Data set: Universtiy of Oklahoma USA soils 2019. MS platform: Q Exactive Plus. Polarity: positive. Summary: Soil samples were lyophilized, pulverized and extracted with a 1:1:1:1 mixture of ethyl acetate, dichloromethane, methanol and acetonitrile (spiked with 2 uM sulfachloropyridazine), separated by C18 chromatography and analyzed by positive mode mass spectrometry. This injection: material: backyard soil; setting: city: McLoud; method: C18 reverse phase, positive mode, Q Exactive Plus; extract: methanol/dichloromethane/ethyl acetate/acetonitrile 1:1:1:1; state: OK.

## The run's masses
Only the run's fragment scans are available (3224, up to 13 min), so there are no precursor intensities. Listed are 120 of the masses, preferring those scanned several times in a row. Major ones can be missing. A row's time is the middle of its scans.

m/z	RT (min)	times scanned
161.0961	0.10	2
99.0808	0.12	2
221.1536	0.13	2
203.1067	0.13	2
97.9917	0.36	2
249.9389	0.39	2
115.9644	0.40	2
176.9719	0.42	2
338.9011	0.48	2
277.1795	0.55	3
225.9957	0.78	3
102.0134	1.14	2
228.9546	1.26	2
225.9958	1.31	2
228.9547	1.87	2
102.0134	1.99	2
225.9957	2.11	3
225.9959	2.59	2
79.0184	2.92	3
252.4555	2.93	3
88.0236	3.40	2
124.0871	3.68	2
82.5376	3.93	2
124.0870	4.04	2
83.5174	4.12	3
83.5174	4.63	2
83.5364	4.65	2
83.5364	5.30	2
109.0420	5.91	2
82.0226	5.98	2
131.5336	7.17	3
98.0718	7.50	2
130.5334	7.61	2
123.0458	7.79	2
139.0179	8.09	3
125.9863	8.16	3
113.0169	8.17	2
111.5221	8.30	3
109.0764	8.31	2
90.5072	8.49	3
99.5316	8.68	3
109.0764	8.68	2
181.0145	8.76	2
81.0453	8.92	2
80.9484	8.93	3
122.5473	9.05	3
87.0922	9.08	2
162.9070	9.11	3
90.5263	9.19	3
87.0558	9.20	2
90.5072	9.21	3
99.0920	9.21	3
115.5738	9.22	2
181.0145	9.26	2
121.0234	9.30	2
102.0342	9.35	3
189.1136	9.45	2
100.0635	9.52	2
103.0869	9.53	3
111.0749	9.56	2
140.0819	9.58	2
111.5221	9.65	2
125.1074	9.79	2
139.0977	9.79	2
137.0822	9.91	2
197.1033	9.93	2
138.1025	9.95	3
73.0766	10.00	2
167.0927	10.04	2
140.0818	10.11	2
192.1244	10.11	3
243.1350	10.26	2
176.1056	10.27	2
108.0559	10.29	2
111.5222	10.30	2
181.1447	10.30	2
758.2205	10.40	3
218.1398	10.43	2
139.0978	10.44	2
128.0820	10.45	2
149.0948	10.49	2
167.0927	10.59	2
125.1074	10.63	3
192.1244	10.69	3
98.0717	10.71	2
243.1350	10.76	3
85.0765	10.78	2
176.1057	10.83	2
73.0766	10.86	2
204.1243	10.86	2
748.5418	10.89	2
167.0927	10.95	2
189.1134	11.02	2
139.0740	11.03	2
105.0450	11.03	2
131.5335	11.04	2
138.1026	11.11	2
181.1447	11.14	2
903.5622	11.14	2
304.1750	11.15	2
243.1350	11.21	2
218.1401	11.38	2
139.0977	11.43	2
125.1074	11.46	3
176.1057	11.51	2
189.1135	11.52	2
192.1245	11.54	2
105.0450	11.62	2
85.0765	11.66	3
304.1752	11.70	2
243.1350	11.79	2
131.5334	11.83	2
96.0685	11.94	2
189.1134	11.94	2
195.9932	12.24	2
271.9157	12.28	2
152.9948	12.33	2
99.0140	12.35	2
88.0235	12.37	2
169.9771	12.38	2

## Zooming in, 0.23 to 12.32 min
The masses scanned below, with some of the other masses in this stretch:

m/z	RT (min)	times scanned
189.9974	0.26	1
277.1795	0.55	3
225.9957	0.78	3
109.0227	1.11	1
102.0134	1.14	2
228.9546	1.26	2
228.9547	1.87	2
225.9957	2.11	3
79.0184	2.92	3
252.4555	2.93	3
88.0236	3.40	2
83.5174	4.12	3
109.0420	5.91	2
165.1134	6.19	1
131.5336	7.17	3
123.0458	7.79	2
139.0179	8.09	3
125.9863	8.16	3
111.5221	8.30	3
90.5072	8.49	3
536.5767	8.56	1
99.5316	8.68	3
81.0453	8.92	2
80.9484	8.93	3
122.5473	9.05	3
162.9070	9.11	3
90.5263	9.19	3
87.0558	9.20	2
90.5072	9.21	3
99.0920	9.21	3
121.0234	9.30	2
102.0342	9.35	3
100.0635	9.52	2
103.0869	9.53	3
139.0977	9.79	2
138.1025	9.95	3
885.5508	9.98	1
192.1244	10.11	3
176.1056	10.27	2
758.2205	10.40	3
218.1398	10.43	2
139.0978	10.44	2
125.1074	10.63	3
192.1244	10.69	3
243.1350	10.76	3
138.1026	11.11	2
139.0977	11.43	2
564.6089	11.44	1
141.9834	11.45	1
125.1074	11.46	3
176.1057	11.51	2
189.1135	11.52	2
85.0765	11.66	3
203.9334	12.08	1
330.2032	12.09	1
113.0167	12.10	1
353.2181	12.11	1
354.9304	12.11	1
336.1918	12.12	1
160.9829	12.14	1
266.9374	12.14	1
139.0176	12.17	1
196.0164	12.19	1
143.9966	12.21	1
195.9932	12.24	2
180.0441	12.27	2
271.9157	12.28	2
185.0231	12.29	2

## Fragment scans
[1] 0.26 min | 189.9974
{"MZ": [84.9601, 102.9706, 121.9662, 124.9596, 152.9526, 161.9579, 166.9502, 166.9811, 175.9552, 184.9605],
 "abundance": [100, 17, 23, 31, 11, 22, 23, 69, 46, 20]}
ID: Likely inorganic or metal-containing ion. Estimated probability 0.80.

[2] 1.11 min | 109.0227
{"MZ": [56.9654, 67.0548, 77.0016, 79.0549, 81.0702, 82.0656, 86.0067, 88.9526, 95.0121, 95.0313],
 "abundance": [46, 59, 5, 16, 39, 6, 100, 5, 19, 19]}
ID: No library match. Formula: undetermined.

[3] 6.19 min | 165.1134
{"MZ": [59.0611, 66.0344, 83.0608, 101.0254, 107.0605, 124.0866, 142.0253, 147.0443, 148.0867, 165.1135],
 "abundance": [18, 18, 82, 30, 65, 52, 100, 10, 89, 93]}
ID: Ion formula C8H13N4+; adduct and structure open. Estimated probability 1.00.
Peak formulas, by exact mass: 165.1135 precursor | 148.0867 C8H10N3+ (NH3 lost) | 124.0866 C6H10N3+ (C2H3N lost) | 107.0605 C6H7N2+ (C2H6N2 lost) | 83.0608 C4H7N2+ (C4H6N2 lost) | 66.0344 C4H4N+ (C4H9N3 lost) | 59.0611 C2H7N2+ (C6H6N2 lost)

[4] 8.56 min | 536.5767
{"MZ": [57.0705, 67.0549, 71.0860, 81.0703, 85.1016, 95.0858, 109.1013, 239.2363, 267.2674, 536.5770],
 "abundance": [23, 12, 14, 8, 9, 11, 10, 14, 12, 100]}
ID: Best ion formula, uncertain: C36H74NO+. Estimated probability 0.84.
Peak formulas, by exact mass: 536.5770 precursor | 109.1013 C8H13+ | 95.0858 C7H11+ | 85.1016 C6H13+ | 81.0703 C6H9+ | 71.0860 C5H11+ | 67.0549 C5H7+ | 57.0705 C4H9+

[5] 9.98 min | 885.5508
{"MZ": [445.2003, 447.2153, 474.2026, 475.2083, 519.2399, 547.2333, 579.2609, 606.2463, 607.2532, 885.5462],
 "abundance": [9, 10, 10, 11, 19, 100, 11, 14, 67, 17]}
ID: Tentatively Pheophytin-b, C=Cc1c(C)c2cc3nc(c4c5[nH]c(cc6nc(cc1[nH]2)C(C=O)=C6CC)c(C)c5C(=O)C4C(=O)OC)C(CCC(=O)OCC=C(C)CCCC(C)CCCC(C)CCCC(C)C)C3C or a related isomer (C55H72N4O6, [M+H]+). Estimated probability 0.63. Likely class: Tetrapyrroles and derivatives.
Peak formulas, by exact mass: 885.5462 precursor | 606.2463 C35H34N4O6+• | 579.2609 C34H35N4O5+ | 547.2333 C33H31N4O4+ | 519.2399 C32H31N4O3+ | 474.2026 C27H28N3O5+ | 447.2153 C26H29N3O4+•

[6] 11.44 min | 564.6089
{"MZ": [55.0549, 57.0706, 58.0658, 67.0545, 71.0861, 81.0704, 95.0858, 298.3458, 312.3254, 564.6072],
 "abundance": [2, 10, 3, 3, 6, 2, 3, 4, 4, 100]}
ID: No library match. Formula: undetermined. Fragments with one fitting formula: 95.0858 C7H11+, 81.0704 C6H9+, 71.0861 C5H11+, 67.0545 C5H7+, 58.0658 C3H8N+, 57.0706 C4H9+.

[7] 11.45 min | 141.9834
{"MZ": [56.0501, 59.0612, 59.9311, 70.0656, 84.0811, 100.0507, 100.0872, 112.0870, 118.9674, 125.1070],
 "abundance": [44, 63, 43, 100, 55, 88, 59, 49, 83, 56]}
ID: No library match. Formula: undetermined.

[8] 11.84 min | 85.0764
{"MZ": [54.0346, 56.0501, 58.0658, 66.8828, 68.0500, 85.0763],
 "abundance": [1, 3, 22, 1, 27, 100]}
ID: C4H9N2+; most likely C4H8N2 as [M+H]+. No structure assigned. Estimated probability 0.71.
Peak formulas, by exact mass: 85.0763 precursor | 68.0500 C4H6N+ (NH3 lost) | 58.0658 C3H8N+ (HCN lost) | 56.0501 C3H6N+ (CH3N lost)
Structure candidates for C4H8N2 [M+H]+, most likely first: 6% 4-aminobutanenitrile, N#CCCCN | 4% 2-methylpropane-1,3-diimine, CC(C=N)C=N | 90% none of these

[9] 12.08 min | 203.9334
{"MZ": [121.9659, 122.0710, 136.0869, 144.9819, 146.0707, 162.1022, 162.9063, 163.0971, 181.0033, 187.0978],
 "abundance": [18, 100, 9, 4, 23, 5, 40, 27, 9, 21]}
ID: Likely inorganic or metal-containing ion. A better scan would help confirm this. Estimated probability 0.78.

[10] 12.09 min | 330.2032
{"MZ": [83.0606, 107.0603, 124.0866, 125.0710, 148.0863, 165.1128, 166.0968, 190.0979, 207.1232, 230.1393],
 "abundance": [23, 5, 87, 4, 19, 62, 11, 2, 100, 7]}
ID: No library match. Formula: undetermined. Fragments with one fitting formula: 165.1128 C7H17O4+, 124.0866 C6H10N3+, 107.0603 C6H7N2+, 83.0606 C4H7N2+.

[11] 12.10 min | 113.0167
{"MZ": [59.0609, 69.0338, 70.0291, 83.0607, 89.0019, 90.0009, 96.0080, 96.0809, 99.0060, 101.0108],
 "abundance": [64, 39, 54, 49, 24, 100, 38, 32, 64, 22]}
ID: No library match. Formula: undetermined.

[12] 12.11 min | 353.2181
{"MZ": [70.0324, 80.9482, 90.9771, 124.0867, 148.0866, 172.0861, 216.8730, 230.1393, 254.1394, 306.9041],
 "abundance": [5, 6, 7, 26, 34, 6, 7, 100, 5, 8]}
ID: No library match. Formula: undetermined. Fragments with one fitting formula: 124.0867 C6H10N3+.

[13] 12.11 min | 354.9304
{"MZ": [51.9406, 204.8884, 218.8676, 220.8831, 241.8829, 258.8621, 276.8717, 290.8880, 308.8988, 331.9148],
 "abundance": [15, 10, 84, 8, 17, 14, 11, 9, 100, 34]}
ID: Likely inorganic or metal-containing ion. Estimated probability 0.80.

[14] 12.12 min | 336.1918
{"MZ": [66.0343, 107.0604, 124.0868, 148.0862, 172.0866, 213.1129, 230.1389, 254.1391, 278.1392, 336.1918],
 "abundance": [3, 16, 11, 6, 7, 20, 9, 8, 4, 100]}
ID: C18H22N7+; most likely C18H21N7 as [M+H]+. No structure assigned. Estimated probability 0.87.
Peak formulas, by exact mass: 336.1918 precursor | 213.1129 C12H13N4+ (C6H9N3 lost) | 172.0866 C10H10N3+ (C8H12N4 lost) | 124.0868 C6H10N3+ | 107.0604 C6H7N2+ | 66.0343 C4H4N+

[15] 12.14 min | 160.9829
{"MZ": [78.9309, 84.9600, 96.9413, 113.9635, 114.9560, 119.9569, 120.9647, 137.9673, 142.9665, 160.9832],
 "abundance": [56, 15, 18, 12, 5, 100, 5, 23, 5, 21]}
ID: Likely inorganic or metal-containing ion. Estimated probability 0.80.

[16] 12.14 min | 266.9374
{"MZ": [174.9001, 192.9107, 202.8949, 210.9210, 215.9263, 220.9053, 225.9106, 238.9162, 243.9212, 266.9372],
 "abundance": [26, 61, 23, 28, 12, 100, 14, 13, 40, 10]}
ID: Likely inorganic or metal-containing ion. Estimated probability 0.80.

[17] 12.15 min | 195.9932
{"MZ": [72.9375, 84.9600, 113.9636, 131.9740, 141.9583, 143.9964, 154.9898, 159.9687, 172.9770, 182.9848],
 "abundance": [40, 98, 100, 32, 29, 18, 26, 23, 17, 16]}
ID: Likely inorganic or metal-containing ion. Estimated probability 0.80.

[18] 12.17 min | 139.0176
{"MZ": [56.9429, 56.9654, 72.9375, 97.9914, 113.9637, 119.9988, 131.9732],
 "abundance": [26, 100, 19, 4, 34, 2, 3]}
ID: Likely inorganic or metal-containing ion. Estimated probability 0.80.

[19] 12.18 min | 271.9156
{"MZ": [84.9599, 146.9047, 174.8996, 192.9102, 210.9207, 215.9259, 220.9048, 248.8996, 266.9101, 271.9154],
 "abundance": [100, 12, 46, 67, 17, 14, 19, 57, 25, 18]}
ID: Likely inorganic or metal-containing ion. Estimated probability 0.80.

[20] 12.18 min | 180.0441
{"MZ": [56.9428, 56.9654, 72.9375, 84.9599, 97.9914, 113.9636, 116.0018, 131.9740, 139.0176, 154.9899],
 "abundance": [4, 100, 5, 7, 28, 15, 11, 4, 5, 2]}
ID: Reads as calcium adduct ion (CaC6H10N3O+). Estimated probability 0.77.

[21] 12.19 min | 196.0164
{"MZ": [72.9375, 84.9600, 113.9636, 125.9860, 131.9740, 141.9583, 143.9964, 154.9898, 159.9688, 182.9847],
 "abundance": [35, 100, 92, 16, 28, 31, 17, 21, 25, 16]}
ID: Likely inorganic or metal-containing ion. Estimated probability 0.80.

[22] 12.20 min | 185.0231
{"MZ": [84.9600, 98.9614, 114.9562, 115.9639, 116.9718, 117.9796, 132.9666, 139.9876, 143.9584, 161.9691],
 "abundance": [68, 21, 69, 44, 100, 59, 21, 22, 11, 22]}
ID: Likely inorganic or metal-containing ion. Estimated probability 0.80.

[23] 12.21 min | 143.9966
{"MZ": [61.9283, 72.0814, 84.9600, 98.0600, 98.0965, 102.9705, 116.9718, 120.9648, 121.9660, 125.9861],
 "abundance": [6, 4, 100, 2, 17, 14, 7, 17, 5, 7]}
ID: Likely inorganic or metal-containing ion. Estimated probability 0.80.

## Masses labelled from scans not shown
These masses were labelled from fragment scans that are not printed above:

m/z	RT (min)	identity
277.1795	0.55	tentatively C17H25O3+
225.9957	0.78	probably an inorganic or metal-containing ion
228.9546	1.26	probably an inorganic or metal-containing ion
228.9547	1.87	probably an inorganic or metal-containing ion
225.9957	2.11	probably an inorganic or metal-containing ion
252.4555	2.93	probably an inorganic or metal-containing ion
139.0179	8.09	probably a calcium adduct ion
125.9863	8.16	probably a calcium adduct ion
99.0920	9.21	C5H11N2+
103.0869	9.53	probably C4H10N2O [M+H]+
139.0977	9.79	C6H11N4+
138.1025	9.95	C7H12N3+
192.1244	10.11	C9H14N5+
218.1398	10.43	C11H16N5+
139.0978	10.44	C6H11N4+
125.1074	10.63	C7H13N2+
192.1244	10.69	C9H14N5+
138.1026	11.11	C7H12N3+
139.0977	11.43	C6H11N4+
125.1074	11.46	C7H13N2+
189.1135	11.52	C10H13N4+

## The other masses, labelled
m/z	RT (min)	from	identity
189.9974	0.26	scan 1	probably an inorganic or metal-containing ion
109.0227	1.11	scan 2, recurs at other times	unassigned (perhaps background, or a peak's tail)
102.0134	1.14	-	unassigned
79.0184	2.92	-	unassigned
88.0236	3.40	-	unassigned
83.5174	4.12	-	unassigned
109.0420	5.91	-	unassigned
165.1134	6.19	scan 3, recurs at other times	C8H13N4+ (perhaps background, or a peak's tail)
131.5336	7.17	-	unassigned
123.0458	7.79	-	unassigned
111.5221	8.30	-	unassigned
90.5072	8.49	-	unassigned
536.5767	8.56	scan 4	tentatively C36H74NO+
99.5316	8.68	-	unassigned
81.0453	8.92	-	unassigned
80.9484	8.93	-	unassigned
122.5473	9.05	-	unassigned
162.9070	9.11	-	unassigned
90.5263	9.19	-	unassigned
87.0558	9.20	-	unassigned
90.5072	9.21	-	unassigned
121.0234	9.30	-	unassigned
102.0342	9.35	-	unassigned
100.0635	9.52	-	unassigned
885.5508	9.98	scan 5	tentatively Pheophytin-b or an isomer, C55H72N4O6 [M+H]+
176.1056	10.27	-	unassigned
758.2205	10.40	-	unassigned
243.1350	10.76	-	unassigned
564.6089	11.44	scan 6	unassigned
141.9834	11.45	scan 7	unassigned
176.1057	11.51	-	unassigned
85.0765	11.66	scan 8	probably C4H8N2 [M+H]+
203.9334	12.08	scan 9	probably an inorganic or metal-containing ion
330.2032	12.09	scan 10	unassigned
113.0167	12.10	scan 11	unassigned
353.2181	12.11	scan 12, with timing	probably [M+NH4]+ of the molecule that gives 336.1918 (C18H21N7)
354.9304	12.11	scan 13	probably an inorganic or metal-containing ion
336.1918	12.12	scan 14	probably C18H21N7 [M+H]+
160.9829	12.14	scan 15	probably an inorganic or metal-containing ion
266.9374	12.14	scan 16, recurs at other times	probably an inorganic or metal-containing ion (perhaps background, or a peak's tail)
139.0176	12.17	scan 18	probably an inorganic or metal-containing ion
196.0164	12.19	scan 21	probably an inorganic or metal-containing ion
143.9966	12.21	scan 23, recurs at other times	probably an inorganic or metal-containing ion (perhaps background, or a peak's tail)
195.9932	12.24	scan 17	probably an inorganic or metal-containing ion
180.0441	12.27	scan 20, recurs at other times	probably a calcium adduct ion (perhaps background, or a peak's tail)
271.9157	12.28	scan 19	probably an inorganic or metal-containing ion
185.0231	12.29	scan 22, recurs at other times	probably an inorganic or metal-containing ion (perhaps background, or a peak's tail)

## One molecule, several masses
- At 12.12 min, 2 masses probably come from one molecule, C18H21N7: 336.1918 [M+H]+ and 353.2181 [M+NH4]+.